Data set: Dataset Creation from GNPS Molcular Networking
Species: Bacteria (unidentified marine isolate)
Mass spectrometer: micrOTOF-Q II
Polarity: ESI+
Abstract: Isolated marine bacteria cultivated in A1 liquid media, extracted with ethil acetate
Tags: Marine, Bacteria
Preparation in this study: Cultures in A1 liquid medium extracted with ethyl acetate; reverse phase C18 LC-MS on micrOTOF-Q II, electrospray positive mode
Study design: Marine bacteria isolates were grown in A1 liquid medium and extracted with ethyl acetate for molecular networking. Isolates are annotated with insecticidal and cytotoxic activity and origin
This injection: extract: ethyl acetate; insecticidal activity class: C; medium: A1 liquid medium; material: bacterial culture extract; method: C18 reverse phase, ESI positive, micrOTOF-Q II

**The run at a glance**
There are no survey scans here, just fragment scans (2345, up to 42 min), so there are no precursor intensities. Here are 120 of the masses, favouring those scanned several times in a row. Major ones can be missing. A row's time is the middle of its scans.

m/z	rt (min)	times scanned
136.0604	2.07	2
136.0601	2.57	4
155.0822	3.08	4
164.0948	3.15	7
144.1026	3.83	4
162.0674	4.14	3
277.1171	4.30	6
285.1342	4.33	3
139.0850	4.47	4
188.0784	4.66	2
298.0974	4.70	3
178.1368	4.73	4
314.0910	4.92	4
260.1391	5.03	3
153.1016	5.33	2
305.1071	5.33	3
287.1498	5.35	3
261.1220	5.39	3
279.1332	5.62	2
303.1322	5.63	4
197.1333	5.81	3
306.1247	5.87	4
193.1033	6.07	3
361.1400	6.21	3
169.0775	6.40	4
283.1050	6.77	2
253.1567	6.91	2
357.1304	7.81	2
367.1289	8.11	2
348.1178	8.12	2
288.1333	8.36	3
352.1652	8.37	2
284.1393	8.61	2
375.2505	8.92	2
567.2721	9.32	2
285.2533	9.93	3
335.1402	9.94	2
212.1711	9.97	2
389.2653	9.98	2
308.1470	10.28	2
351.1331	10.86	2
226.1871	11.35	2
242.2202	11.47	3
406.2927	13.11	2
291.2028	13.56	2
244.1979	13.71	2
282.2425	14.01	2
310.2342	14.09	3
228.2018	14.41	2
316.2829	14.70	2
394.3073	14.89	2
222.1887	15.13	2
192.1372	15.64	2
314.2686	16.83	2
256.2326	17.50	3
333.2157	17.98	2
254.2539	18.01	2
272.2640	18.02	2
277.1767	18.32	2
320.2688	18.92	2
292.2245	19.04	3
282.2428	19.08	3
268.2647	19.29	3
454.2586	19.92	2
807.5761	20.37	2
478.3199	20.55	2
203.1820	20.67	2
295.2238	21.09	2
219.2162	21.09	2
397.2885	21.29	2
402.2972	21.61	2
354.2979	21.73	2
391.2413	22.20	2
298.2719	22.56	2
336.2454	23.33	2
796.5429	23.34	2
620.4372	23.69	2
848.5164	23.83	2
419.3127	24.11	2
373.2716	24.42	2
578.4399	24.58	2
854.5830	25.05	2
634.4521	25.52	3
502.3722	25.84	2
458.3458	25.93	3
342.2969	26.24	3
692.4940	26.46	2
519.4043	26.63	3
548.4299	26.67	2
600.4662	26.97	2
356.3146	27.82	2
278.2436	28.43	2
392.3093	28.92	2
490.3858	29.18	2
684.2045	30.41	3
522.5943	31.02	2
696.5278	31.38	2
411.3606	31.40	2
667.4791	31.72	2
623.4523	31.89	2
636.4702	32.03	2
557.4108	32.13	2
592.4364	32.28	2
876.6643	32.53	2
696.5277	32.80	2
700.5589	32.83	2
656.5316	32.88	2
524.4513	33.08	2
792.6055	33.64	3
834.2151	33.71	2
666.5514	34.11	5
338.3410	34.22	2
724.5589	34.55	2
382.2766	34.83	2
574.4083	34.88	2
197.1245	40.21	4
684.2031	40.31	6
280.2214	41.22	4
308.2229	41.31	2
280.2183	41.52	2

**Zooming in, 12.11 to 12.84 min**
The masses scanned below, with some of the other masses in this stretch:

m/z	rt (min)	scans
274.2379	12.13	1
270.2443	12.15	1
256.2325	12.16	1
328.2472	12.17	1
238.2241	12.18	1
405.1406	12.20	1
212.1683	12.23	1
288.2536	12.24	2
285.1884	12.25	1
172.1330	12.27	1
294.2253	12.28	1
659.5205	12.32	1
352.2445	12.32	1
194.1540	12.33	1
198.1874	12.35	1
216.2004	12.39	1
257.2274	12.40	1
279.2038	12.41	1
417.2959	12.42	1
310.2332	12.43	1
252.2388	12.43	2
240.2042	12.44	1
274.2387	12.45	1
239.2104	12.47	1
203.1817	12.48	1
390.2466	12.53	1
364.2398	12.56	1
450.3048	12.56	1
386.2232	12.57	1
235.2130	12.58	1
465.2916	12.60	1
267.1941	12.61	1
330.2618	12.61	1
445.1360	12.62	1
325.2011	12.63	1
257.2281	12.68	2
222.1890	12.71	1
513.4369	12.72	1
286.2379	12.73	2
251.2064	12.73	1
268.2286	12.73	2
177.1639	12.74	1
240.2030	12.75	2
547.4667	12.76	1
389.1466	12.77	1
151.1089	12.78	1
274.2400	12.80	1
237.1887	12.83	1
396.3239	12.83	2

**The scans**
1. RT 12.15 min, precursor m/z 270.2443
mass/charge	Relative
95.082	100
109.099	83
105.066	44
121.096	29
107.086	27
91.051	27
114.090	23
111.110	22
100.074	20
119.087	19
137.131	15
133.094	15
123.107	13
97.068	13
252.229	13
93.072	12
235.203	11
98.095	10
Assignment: Tentative composition C16H32NO2+. Some main peaks are unassigned, so the spectrum may be mixed.

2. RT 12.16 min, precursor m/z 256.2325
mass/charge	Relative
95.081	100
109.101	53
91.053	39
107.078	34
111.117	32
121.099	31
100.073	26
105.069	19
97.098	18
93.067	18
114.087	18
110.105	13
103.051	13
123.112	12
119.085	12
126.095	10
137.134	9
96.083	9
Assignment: No confident formula. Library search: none.

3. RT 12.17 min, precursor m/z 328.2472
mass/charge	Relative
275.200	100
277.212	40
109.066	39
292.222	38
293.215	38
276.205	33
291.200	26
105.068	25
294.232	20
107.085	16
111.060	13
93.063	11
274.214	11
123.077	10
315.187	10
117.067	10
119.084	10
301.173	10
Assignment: The ion is C18H34NO4+.

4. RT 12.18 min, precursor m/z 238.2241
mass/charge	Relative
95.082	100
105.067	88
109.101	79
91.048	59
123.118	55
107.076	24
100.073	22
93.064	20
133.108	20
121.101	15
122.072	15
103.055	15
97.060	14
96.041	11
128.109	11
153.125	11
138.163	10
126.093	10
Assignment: No confident formula. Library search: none.

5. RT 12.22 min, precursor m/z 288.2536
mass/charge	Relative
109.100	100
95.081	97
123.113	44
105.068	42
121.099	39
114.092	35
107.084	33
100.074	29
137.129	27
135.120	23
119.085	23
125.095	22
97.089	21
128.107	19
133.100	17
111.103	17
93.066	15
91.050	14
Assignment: C16H34NO3+; most likely C16H33NO3 as [M+H]+. No structure assigned. (p = 0.77).
Annotated peaks:
  133.100 = C10H13+
  128.107 = C7H14NO+ (loss of C9H20O2)
  125.095 = C8H13O+
  121.099 = C9H13+
  119.085 = C9H11+
  114.092 = C6H12NO+ (loss of C10H22O2)
  109.100 = C8H13+
  107.084 = C8H11+
  105.068 = C8H9+
  100.074 = C5H10NO+ (loss of C11H24O2)

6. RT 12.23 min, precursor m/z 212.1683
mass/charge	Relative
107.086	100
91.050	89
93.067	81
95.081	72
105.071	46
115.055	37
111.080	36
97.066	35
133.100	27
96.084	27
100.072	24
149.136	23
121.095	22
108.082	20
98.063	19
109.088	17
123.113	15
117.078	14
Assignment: No confident formula. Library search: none.

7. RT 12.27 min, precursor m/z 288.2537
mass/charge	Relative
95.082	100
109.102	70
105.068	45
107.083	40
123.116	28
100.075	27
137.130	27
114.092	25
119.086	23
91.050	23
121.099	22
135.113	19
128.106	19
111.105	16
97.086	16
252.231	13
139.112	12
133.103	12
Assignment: C16H34NO3+; most likely C16H33NO3 as [M+H]+. No structure assigned. (p = 0.77).
Annotated peaks:
  252.231 = C16H30NO+ (loss of 2 H2O)
  139.112 = C9H15O+
  137.130 = C10H17+
  128.106 = C7H14NO+ (loss of C9H20O2)
  123.116 = C9H15+
  121.099 = C9H13+
  119.086 = C9H11+
  114.092 = C6H12NO+ (loss of C10H22O2)
  109.102 = C8H13+
  107.083 = C8H11+
  105.068 = C8H9+
  100.075 = C5H10NO+ (loss of C11H24O2)

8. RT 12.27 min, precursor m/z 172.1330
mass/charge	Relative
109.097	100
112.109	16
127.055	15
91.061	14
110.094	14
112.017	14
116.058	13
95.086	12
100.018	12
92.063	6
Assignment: C9H18NO2+; most likely C9H17NO2 as [M+H]+. No structure assigned. Some main peaks are unassigned, so the spectrum may be mixed.

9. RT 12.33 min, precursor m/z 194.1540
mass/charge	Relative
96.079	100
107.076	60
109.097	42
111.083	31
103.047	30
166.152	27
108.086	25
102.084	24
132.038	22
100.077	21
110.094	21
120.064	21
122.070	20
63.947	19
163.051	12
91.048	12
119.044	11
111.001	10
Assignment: Low-mass fragments fit 100.077 C5H10NO+. No confident formula. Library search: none.

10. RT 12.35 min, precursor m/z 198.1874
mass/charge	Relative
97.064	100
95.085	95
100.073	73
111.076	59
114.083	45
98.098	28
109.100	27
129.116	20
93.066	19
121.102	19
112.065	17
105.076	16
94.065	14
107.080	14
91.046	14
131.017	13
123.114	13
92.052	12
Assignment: Tentative composition C12H24NO+. (p = 0.69).
Structure candidates for C12H23NO [M+H]+, most likely first:
  Azacyclotridecan-2-one, O=C1CCCCCCCCCCCN1: 20%
  not listed: 80%
Annotated peaks:
  121.102 = C9H13+
  109.100 = C8H13+ (loss of C4H11NO)
  100.073 = C5H10NO+ (loss of C7H14)
  97.064 = C6H9O+ (loss of C6H15N)
  95.085 = C7H11+ (loss of C5H13NO)
  94.065 = C6H8N+

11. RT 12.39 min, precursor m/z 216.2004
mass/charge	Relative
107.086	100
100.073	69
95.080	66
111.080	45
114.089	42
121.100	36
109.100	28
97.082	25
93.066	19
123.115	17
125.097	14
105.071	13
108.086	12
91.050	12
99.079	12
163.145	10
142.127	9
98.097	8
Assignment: No confident formula. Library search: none.

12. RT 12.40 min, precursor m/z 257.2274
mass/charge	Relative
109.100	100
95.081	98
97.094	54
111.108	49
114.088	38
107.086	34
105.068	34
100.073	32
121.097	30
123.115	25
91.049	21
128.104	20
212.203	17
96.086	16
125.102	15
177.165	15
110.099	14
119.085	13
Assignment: Tentative composition C19H29+. Some main peaks are unassigned, so the spectrum may be mixed.

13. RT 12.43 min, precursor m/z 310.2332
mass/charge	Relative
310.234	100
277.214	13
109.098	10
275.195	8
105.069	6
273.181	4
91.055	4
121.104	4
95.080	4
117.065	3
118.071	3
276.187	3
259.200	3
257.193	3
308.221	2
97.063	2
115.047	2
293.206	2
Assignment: Neutral losses: NH3 to 293.206, H2O + NH3 to 275.195. No confident formula. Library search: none.

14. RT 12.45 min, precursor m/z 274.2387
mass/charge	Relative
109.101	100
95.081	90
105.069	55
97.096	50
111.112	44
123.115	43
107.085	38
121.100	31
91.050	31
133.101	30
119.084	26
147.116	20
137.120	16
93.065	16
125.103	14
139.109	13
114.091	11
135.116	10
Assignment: C15H32NO3+; most likely C15H28O3 as [M+NH4]+. No structure assigned. (p = 0.82).
Annotated peaks:
  147.116 = C11H15+
  139.109 = C9H15O+
  135.116 = C10H15+
  133.101 = C10H13+
  123.115 = C9H15+
  121.100 = C9H13+
  119.084 = C9H11+
  109.101 = C8H13+
  107.085 = C8H11+
  105.069 = C8H9+

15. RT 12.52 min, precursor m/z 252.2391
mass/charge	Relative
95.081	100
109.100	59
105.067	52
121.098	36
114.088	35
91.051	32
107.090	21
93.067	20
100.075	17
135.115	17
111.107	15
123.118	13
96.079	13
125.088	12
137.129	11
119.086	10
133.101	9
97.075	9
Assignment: No confident formula. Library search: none.

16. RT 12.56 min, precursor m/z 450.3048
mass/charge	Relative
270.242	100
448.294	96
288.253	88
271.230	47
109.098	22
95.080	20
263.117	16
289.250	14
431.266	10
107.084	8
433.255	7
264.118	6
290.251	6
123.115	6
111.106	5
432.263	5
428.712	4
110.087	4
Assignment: Neutral losses: C6H10O5 to 288.253, C6H12O6 to 270.242. No confident formula. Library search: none.

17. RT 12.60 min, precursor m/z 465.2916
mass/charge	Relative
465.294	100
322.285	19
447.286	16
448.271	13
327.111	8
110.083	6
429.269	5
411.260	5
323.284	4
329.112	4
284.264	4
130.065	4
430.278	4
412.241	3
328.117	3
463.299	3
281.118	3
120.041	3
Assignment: Neutral losses: 2 H2O to 429.269, 3 H2O to 411.260. No confident formula. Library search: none.

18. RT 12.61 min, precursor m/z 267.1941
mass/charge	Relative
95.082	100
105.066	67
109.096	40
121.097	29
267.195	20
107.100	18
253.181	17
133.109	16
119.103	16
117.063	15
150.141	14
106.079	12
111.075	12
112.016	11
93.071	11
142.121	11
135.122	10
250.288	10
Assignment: Low-mass fragments fit 93.071 C7H9+. No confident formula. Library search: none.

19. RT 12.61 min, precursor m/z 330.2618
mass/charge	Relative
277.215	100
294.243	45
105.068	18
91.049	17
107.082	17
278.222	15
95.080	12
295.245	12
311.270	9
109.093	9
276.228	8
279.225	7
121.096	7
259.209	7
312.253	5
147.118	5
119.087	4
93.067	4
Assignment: Tentative composition C18H36NO4+. (p = 0.63).
Annotated peaks:
  312.253 = C18H34NO3+ (loss of H2O)
  294.243 = C18H32NO2+ (loss of 2 H2O)
  277.215 = C18H29O2+ (loss of 2 H2O + NH3)
  147.118 = C11H15+
  105.068 = C8H9+

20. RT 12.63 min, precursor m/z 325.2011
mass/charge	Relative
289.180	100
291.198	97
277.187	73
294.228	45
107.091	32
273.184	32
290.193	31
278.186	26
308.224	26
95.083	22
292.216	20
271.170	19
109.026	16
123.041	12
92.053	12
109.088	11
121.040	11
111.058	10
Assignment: Neutral losses: 2 H2O to 289.180, 3 H2O to 271.170. No confident formula. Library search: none.

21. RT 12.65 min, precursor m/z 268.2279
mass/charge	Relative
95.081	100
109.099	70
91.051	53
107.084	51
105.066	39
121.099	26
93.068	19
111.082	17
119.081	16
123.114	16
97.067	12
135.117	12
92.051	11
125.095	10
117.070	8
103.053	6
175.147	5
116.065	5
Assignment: Tentative composition C16H30NO2+. Some main peaks are unassigned, so the spectrum may be mixed.

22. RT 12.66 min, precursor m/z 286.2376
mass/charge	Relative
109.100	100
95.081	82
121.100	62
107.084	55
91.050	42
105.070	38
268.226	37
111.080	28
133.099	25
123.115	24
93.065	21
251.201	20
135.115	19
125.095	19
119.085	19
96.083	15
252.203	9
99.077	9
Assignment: Tentative composition C16H32NO3+. Another ion of the same compound would help confirm this. (p = 0.71).
Annotated peaks:
  268.226 = C16H30NO2+ (loss of H2O)
  251.201 = C16H27O2+ (loss of H2O + NH3)
  135.115 = C10H15+
  125.095 = C8H13O+ (loss of C8H19NO2)
  123.115 = C9H15+ (loss of C7H17NO3)
  121.100 = C9H13+
  119.085 = C9H11+
  111.080 = C7H11O+ (loss of C9H21NO2)
  109.100 = C8H13+ (loss of C8H19NO3)
  107.084 = C8H11+
  105.070 = C8H9+

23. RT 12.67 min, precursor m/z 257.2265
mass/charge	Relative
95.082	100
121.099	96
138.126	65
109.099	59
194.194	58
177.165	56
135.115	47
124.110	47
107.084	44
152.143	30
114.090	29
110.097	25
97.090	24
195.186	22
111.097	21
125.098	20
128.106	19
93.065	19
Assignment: No confident formula. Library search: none.

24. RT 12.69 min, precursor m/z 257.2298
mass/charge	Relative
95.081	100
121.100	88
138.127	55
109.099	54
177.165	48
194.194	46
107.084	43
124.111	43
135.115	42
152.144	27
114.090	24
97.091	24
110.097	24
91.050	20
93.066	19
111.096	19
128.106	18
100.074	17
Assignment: No confident formula. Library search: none.

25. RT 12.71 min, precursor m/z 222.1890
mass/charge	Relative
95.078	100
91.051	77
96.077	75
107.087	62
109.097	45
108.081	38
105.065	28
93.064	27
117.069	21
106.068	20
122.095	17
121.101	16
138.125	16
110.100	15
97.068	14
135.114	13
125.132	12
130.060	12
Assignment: No confident formula. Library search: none.

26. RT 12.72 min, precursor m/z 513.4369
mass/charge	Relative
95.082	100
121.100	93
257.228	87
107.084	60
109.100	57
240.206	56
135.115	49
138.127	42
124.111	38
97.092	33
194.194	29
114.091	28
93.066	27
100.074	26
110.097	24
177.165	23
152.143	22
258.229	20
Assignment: Low-mass fragments fit 110.097 C7H12N+. No confident formula. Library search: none.

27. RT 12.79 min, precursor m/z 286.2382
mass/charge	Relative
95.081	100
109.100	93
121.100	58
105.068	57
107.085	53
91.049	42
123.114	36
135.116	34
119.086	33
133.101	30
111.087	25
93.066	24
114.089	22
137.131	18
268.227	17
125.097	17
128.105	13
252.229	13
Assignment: Tentative composition C16H32NO3+. (p = 0.63).
Annotated peaks:
  268.227 = C16H30NO2+ (loss of H2O)
  137.131 = C10H17+ (loss of C6H15NO3)
  135.116 = C10H15+
  133.101 = C10H13+
  128.105 = C7H14NO+ (loss of C9H18O2)
  121.100 = C9H13+
  119.086 = C9H11+
  114.089 = C6H12NO+ (loss of C10H20O2)
  109.100 = C8H13+ (loss of C8H19NO3)
  107.085 = C8H11+
  105.068 = C8H9+

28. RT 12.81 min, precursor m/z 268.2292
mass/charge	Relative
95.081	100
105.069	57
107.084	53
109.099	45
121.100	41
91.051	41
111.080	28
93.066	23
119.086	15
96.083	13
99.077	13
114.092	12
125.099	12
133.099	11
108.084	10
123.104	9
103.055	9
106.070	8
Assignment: Tentative composition C16H30NO2+. (p = 0.77).
Annotated peaks:
  133.099 = C10H13+
  121.100 = C9H13+ (loss of C7H17NO2)
  119.086 = C9H11+
  114.092 = C6H12NO+ (loss of C10H18O)
  111.080 = C7H11O+ (loss of C9H19NO)
  109.099 = C8H13+ (loss of C8H17NO2)
  107.084 = C8H11+ (loss of C8H19NO2)
  105.069 = C8H9+
  103.055 = C8H7+

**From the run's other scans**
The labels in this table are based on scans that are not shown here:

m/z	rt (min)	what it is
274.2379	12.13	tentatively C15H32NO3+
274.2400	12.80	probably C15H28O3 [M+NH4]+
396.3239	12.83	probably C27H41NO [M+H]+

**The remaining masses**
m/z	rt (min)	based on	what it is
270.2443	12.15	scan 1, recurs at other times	tentatively C16H32NO2+ (the spectrum may be mixed) (perhaps background, or a peak's tail)
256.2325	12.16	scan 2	unassigned
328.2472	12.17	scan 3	probably C18H34NO4+
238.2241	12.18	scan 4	unassigned
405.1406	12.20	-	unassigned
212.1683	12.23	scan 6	unassigned
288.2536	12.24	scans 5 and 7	probably C16H33NO3 [M+H]+
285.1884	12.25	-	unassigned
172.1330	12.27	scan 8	probably C9H17NO2 [M+H]+ (the spectrum may be mixed)
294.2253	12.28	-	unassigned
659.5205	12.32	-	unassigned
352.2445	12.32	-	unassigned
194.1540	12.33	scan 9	unassigned
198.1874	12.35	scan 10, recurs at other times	tentatively C12H24NO+ (perhaps background, or a peak's tail)
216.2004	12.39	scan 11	unassigned
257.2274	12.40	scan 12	tentatively C19H29+ (the spectrum may be mixed)
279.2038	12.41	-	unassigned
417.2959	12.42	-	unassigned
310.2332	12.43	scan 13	unassigned
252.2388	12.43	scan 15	unassigned
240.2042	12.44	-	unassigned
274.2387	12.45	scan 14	probably C15H28O3 [M+NH4]+
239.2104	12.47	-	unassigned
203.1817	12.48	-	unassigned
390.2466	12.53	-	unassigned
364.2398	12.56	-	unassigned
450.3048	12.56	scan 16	unassigned
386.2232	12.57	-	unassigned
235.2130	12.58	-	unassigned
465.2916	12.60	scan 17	unassigned
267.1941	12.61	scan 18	unassigned
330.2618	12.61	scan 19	tentatively C18H36NO4+
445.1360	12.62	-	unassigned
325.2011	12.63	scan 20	unassigned
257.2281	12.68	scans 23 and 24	unassigned
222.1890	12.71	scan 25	unassigned
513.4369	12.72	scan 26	unassigned
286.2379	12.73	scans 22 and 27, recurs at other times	tentatively C16H32NO3+ (perhaps background, or a peak's tail)
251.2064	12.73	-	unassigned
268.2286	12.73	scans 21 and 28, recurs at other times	tentatively C16H30NO2+ (the spectrum may be mixed) (perhaps background, or a peak's tail)
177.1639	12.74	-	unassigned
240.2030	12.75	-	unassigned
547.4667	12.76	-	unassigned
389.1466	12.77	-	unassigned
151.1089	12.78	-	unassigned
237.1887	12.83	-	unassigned